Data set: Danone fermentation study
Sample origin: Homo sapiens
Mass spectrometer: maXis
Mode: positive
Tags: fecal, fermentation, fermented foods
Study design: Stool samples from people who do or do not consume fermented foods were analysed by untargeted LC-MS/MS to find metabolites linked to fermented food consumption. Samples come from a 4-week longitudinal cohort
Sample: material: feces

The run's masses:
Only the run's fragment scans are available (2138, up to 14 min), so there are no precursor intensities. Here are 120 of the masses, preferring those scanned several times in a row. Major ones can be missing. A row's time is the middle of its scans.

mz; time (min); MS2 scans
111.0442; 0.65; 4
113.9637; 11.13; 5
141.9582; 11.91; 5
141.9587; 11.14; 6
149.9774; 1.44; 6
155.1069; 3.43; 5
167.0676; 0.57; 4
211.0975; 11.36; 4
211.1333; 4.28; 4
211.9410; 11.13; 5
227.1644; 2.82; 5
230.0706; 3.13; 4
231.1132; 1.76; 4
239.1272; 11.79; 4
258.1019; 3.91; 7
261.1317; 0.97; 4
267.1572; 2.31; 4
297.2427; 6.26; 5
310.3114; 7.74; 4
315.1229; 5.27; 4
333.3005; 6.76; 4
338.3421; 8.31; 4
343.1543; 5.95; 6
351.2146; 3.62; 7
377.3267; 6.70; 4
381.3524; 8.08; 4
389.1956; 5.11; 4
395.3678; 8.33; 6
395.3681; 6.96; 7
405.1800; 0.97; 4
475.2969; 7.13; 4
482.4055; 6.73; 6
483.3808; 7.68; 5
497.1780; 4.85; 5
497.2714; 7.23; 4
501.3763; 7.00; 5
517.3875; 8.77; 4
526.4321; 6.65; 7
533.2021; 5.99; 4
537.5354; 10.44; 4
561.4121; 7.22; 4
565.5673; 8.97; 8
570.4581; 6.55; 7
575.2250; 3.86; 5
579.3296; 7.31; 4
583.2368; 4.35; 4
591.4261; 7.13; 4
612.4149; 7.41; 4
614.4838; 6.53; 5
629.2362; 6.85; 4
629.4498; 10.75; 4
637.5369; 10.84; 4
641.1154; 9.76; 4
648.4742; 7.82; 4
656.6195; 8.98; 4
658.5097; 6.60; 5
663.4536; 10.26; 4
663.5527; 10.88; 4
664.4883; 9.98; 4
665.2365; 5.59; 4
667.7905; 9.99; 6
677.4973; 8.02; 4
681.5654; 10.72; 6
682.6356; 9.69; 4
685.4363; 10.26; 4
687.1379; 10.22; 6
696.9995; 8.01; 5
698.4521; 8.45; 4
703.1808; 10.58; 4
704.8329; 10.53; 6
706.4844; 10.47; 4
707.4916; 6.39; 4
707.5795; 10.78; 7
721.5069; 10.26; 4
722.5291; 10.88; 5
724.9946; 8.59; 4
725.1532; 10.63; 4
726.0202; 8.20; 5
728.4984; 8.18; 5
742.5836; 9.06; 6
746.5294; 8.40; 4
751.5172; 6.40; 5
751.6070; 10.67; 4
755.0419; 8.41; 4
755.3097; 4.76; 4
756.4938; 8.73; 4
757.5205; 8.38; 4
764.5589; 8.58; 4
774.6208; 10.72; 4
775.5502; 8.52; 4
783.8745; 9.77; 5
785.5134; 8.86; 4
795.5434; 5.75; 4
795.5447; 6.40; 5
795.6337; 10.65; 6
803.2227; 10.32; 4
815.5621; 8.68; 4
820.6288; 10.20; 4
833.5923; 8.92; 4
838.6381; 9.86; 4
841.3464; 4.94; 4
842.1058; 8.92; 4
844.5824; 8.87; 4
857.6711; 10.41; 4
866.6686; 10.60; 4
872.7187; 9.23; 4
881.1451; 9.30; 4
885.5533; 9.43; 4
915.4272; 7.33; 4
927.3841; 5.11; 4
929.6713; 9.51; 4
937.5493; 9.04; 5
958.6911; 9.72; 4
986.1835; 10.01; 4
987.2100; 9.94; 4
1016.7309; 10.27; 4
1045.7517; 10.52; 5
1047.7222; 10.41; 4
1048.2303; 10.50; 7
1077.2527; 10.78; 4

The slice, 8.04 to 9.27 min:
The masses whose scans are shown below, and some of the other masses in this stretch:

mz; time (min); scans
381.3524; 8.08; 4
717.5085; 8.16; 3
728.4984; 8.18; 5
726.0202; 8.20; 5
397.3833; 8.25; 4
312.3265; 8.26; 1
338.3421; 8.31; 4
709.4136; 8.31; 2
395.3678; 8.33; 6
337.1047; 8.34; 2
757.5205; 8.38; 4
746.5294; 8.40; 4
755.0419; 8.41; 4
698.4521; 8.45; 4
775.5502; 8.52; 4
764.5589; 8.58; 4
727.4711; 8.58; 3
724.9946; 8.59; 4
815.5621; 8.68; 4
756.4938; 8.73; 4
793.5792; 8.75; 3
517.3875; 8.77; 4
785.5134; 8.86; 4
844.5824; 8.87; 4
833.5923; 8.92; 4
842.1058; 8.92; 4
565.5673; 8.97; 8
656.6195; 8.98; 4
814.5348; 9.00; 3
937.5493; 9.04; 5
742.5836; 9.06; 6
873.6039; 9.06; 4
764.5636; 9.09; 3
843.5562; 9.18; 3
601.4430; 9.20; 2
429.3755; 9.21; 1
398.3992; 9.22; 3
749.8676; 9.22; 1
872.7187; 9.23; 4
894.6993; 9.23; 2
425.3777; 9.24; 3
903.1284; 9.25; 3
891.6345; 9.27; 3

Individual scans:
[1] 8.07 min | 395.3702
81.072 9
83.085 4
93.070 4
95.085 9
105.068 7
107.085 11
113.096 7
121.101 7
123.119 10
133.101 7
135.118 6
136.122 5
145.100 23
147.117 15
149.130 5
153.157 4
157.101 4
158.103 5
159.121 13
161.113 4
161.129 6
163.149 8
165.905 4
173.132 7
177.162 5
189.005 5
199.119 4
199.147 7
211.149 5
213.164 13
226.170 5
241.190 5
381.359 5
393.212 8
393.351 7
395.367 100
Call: Low-mass fragments fit 163.149 C12H19+, 147.117 C11H15+, 133.101 C10H13+, 107.085 C8H11+, 95.085 C7H11+.

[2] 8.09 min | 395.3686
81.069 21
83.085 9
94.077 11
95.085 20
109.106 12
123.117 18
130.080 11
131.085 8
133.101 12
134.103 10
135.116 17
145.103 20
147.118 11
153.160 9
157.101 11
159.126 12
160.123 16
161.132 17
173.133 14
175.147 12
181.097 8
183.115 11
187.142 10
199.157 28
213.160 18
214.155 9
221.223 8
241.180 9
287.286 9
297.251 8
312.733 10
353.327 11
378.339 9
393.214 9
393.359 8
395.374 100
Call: Low-mass fragments fit 173.133 C13H17+, 161.132 C12H17+, 135.116 C10H15+, 123.117 C9H15+, 95.085 C7H11+.

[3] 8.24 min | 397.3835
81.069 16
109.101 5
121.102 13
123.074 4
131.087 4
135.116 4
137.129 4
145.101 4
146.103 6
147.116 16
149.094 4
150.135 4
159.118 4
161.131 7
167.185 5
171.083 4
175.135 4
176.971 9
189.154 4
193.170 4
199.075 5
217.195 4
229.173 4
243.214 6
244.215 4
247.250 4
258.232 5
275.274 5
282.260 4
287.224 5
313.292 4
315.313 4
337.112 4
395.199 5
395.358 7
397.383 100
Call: Peaks explained: 161.131 C12H17+, 147.116 C11H15+, 81.069 C6H9+. Best ion formula, uncertain: C29H49+.

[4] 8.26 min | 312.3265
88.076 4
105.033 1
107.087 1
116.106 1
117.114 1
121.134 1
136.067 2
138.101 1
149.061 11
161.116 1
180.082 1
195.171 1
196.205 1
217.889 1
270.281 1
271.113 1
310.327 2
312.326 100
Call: Best ion formula, uncertain: C20H42NO+. This scan alone may not settle the call.

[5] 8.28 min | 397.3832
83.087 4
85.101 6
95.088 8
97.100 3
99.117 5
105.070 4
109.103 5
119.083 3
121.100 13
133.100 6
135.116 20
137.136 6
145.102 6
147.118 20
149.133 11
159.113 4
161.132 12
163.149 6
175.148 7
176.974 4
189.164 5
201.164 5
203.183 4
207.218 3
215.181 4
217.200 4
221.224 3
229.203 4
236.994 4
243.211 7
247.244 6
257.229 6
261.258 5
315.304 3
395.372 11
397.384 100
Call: Peaks explained: 161.132 C12H17+, 135.116 C10H15+, 121.100 C9H13+. The ion is C29H49+.

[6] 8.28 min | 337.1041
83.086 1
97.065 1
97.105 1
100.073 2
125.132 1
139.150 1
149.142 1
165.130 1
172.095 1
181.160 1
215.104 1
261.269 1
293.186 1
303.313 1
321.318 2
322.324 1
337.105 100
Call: Best ion formula, uncertain: C18H18NaO5+. This scan alone may not settle the call.

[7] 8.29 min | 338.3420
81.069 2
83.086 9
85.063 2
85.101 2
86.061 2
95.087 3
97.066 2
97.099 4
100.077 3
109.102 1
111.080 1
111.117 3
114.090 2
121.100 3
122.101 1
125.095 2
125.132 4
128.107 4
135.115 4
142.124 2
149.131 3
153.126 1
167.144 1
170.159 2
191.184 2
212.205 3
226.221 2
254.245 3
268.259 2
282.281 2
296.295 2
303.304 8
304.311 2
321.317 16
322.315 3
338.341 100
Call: The ion is C22H44NO+. This scan alone may not settle the call.

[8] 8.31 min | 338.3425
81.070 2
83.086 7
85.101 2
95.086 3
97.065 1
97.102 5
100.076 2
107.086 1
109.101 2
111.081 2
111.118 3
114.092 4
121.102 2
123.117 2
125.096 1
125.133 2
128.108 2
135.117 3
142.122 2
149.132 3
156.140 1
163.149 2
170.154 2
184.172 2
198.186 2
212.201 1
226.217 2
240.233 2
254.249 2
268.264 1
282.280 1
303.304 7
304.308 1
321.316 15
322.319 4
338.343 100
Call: Peaks explained: 321.316 C22H41O+, 83.086 C6H11+. Tentatively the lipid FA 22:1 amide (C22H43NO, [M+H]+). Confidence 0.51.

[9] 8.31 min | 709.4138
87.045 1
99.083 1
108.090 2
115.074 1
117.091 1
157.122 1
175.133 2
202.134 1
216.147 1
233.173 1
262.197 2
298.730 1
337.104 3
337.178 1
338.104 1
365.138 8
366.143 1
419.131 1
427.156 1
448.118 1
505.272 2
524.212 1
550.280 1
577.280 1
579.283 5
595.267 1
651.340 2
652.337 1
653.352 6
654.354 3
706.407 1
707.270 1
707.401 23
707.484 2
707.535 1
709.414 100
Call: Mass differences fit C4H8 to 653.352. Low-mass fragments fit 117.091 C6H13O2+.

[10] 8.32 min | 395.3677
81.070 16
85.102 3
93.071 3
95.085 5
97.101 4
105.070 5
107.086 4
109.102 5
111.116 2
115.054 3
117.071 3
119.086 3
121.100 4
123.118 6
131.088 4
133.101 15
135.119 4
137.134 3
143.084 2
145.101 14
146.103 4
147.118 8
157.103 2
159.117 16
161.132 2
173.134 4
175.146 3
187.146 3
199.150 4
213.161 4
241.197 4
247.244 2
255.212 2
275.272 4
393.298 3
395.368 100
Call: Best ion formula, uncertain: C29H47+. Confidence 0.88.
Candidates, with the chance of each:
Ikshusterol, CCC(CCC(C)C1CCC2C3C(O)C=C4CC(O)CCC4(C)C3CCC12C)C(C)C as [M+H-2H2O]+ (0.19)
Stigmast-4-ene-3,6-diol, CCC(CCC(C)C1CCC2C3CC(O)C4=CC(O)CCC4(C)C3CCC12C)C(C)C as [M+H-2H2O]+ (0.04)
CCC(CCC(C)C1CCC2C3C=CC4=CC=CCC4(C)C3CCC12C)C(C)C as [M+H]+ (0.04)
not listed (0.73)

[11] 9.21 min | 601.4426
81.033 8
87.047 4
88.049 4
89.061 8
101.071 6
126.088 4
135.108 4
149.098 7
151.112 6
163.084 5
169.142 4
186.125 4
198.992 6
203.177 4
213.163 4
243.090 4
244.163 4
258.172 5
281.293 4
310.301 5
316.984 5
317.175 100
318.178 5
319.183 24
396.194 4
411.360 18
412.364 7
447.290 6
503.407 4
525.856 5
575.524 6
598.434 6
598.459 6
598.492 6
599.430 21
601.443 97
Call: Best ion formula, uncertain: C37H61O6+. This scan alone may not settle the call. Confidence 0.78.

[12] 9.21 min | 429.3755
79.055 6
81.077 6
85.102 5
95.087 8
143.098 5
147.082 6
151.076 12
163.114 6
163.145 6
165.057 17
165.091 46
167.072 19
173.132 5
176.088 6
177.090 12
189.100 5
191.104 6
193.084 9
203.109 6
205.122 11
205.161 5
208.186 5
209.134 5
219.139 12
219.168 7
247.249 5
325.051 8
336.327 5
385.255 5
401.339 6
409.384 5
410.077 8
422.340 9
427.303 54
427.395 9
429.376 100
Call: Low-mass fragments fit 173.132 C13H17+, 79.055 C6H7+.

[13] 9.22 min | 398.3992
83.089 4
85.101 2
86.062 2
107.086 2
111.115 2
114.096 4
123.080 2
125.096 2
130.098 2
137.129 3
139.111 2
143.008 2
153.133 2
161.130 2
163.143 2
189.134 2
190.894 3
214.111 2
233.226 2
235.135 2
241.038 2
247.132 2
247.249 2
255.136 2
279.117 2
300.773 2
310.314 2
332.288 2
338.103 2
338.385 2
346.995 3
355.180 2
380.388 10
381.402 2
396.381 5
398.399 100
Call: The ion is C25H52NO2+.

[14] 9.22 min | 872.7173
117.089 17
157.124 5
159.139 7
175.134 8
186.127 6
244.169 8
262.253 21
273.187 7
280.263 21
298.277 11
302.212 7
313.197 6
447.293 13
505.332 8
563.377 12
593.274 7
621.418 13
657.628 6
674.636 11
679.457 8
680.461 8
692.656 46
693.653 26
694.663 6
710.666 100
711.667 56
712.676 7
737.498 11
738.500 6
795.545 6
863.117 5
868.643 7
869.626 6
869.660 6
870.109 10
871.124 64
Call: Assigned product ions: 711.667 C48H87O3+, 710.666 C44H88NO5+. Probably HexCer 44:1;O4, C50H97NO10, as [M+H]+. Confidence 0.88.

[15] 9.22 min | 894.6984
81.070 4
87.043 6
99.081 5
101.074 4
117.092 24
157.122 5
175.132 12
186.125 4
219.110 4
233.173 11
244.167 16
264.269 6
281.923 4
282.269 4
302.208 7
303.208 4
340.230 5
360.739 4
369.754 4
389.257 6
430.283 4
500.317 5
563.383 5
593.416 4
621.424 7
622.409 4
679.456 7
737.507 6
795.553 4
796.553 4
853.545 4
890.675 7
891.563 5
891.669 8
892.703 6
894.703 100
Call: Elutes with scan 14, and together they fit one molecule, C50H97NO10, as [M+H]+ there and [M+Na]+ here. So this ion is probably C50H97NNaO10+.

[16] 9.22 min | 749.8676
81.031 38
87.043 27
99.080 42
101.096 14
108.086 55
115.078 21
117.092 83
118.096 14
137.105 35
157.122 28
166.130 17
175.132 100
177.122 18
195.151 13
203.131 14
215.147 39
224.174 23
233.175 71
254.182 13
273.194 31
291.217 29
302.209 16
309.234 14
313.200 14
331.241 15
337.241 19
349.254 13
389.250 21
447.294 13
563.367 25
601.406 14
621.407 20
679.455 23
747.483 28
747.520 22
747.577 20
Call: Low-mass fragments fit 157.122 C9H17O2+, 117.092 C6H13O2+, 101.096 C6H13O+, 87.043 C4H7O2+.

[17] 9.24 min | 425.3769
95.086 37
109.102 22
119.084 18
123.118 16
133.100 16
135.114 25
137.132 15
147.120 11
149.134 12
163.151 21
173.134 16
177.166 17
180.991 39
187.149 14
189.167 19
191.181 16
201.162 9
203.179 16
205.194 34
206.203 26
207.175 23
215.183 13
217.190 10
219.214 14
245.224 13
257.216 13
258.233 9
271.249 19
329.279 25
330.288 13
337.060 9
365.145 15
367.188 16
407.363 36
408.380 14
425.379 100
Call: The ion is C30H49O+.

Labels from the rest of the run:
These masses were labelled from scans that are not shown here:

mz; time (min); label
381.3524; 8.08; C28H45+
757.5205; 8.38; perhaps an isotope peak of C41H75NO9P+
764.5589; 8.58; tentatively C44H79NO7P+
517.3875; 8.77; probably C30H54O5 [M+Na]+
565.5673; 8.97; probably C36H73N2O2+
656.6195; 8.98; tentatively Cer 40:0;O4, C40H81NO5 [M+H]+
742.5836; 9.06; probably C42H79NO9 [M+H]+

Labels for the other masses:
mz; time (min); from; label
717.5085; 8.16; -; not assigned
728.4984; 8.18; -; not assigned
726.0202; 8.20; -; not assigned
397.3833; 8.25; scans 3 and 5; tentatively C29H49+
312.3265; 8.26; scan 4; tentatively C20H42NO+
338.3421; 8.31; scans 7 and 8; tentatively FA 22:1 amide, C22H43NO [M+H]+, usually a lab contaminant
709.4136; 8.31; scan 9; not assigned
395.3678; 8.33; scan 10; tentatively C29H47+
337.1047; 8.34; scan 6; tentatively C18H18NaO5+
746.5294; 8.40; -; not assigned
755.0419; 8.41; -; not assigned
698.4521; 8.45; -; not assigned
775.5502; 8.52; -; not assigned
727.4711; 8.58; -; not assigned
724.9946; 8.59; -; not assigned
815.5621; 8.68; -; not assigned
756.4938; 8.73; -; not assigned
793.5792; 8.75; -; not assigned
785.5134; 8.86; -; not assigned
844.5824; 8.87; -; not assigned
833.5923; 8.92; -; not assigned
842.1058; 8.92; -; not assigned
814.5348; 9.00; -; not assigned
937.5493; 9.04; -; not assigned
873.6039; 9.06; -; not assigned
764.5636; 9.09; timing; probably [M+Na]+ of the molecule that gives 742.5836 (C42H79NO9)
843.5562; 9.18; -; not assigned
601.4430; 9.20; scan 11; tentatively C37H61O6+
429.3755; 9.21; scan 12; not assigned
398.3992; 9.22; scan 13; probably C25H52NO2+
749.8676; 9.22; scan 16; not assigned
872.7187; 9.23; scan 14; likely HexCer 44:1;O4, C50H97NO10 [M+H]+
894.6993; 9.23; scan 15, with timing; probably [M+Na]+ of the molecule that gives 872.7187 (likely HexCer 44:1;O4)
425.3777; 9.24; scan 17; probably C30H49O+
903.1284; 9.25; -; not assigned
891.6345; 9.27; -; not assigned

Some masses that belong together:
- At 9.06 min, 2 masses probably come from one molecule, C42H79NO9: 742.5836 [M+H]+ and 764.5636 [M+Na]+.
- At 9.23 min, 2 masses probably come from one molecule, likely HexCer 44:1;O4 (C50H97NO10): 872.7187 [M+H]+ and 894.6993 [M+Na]+.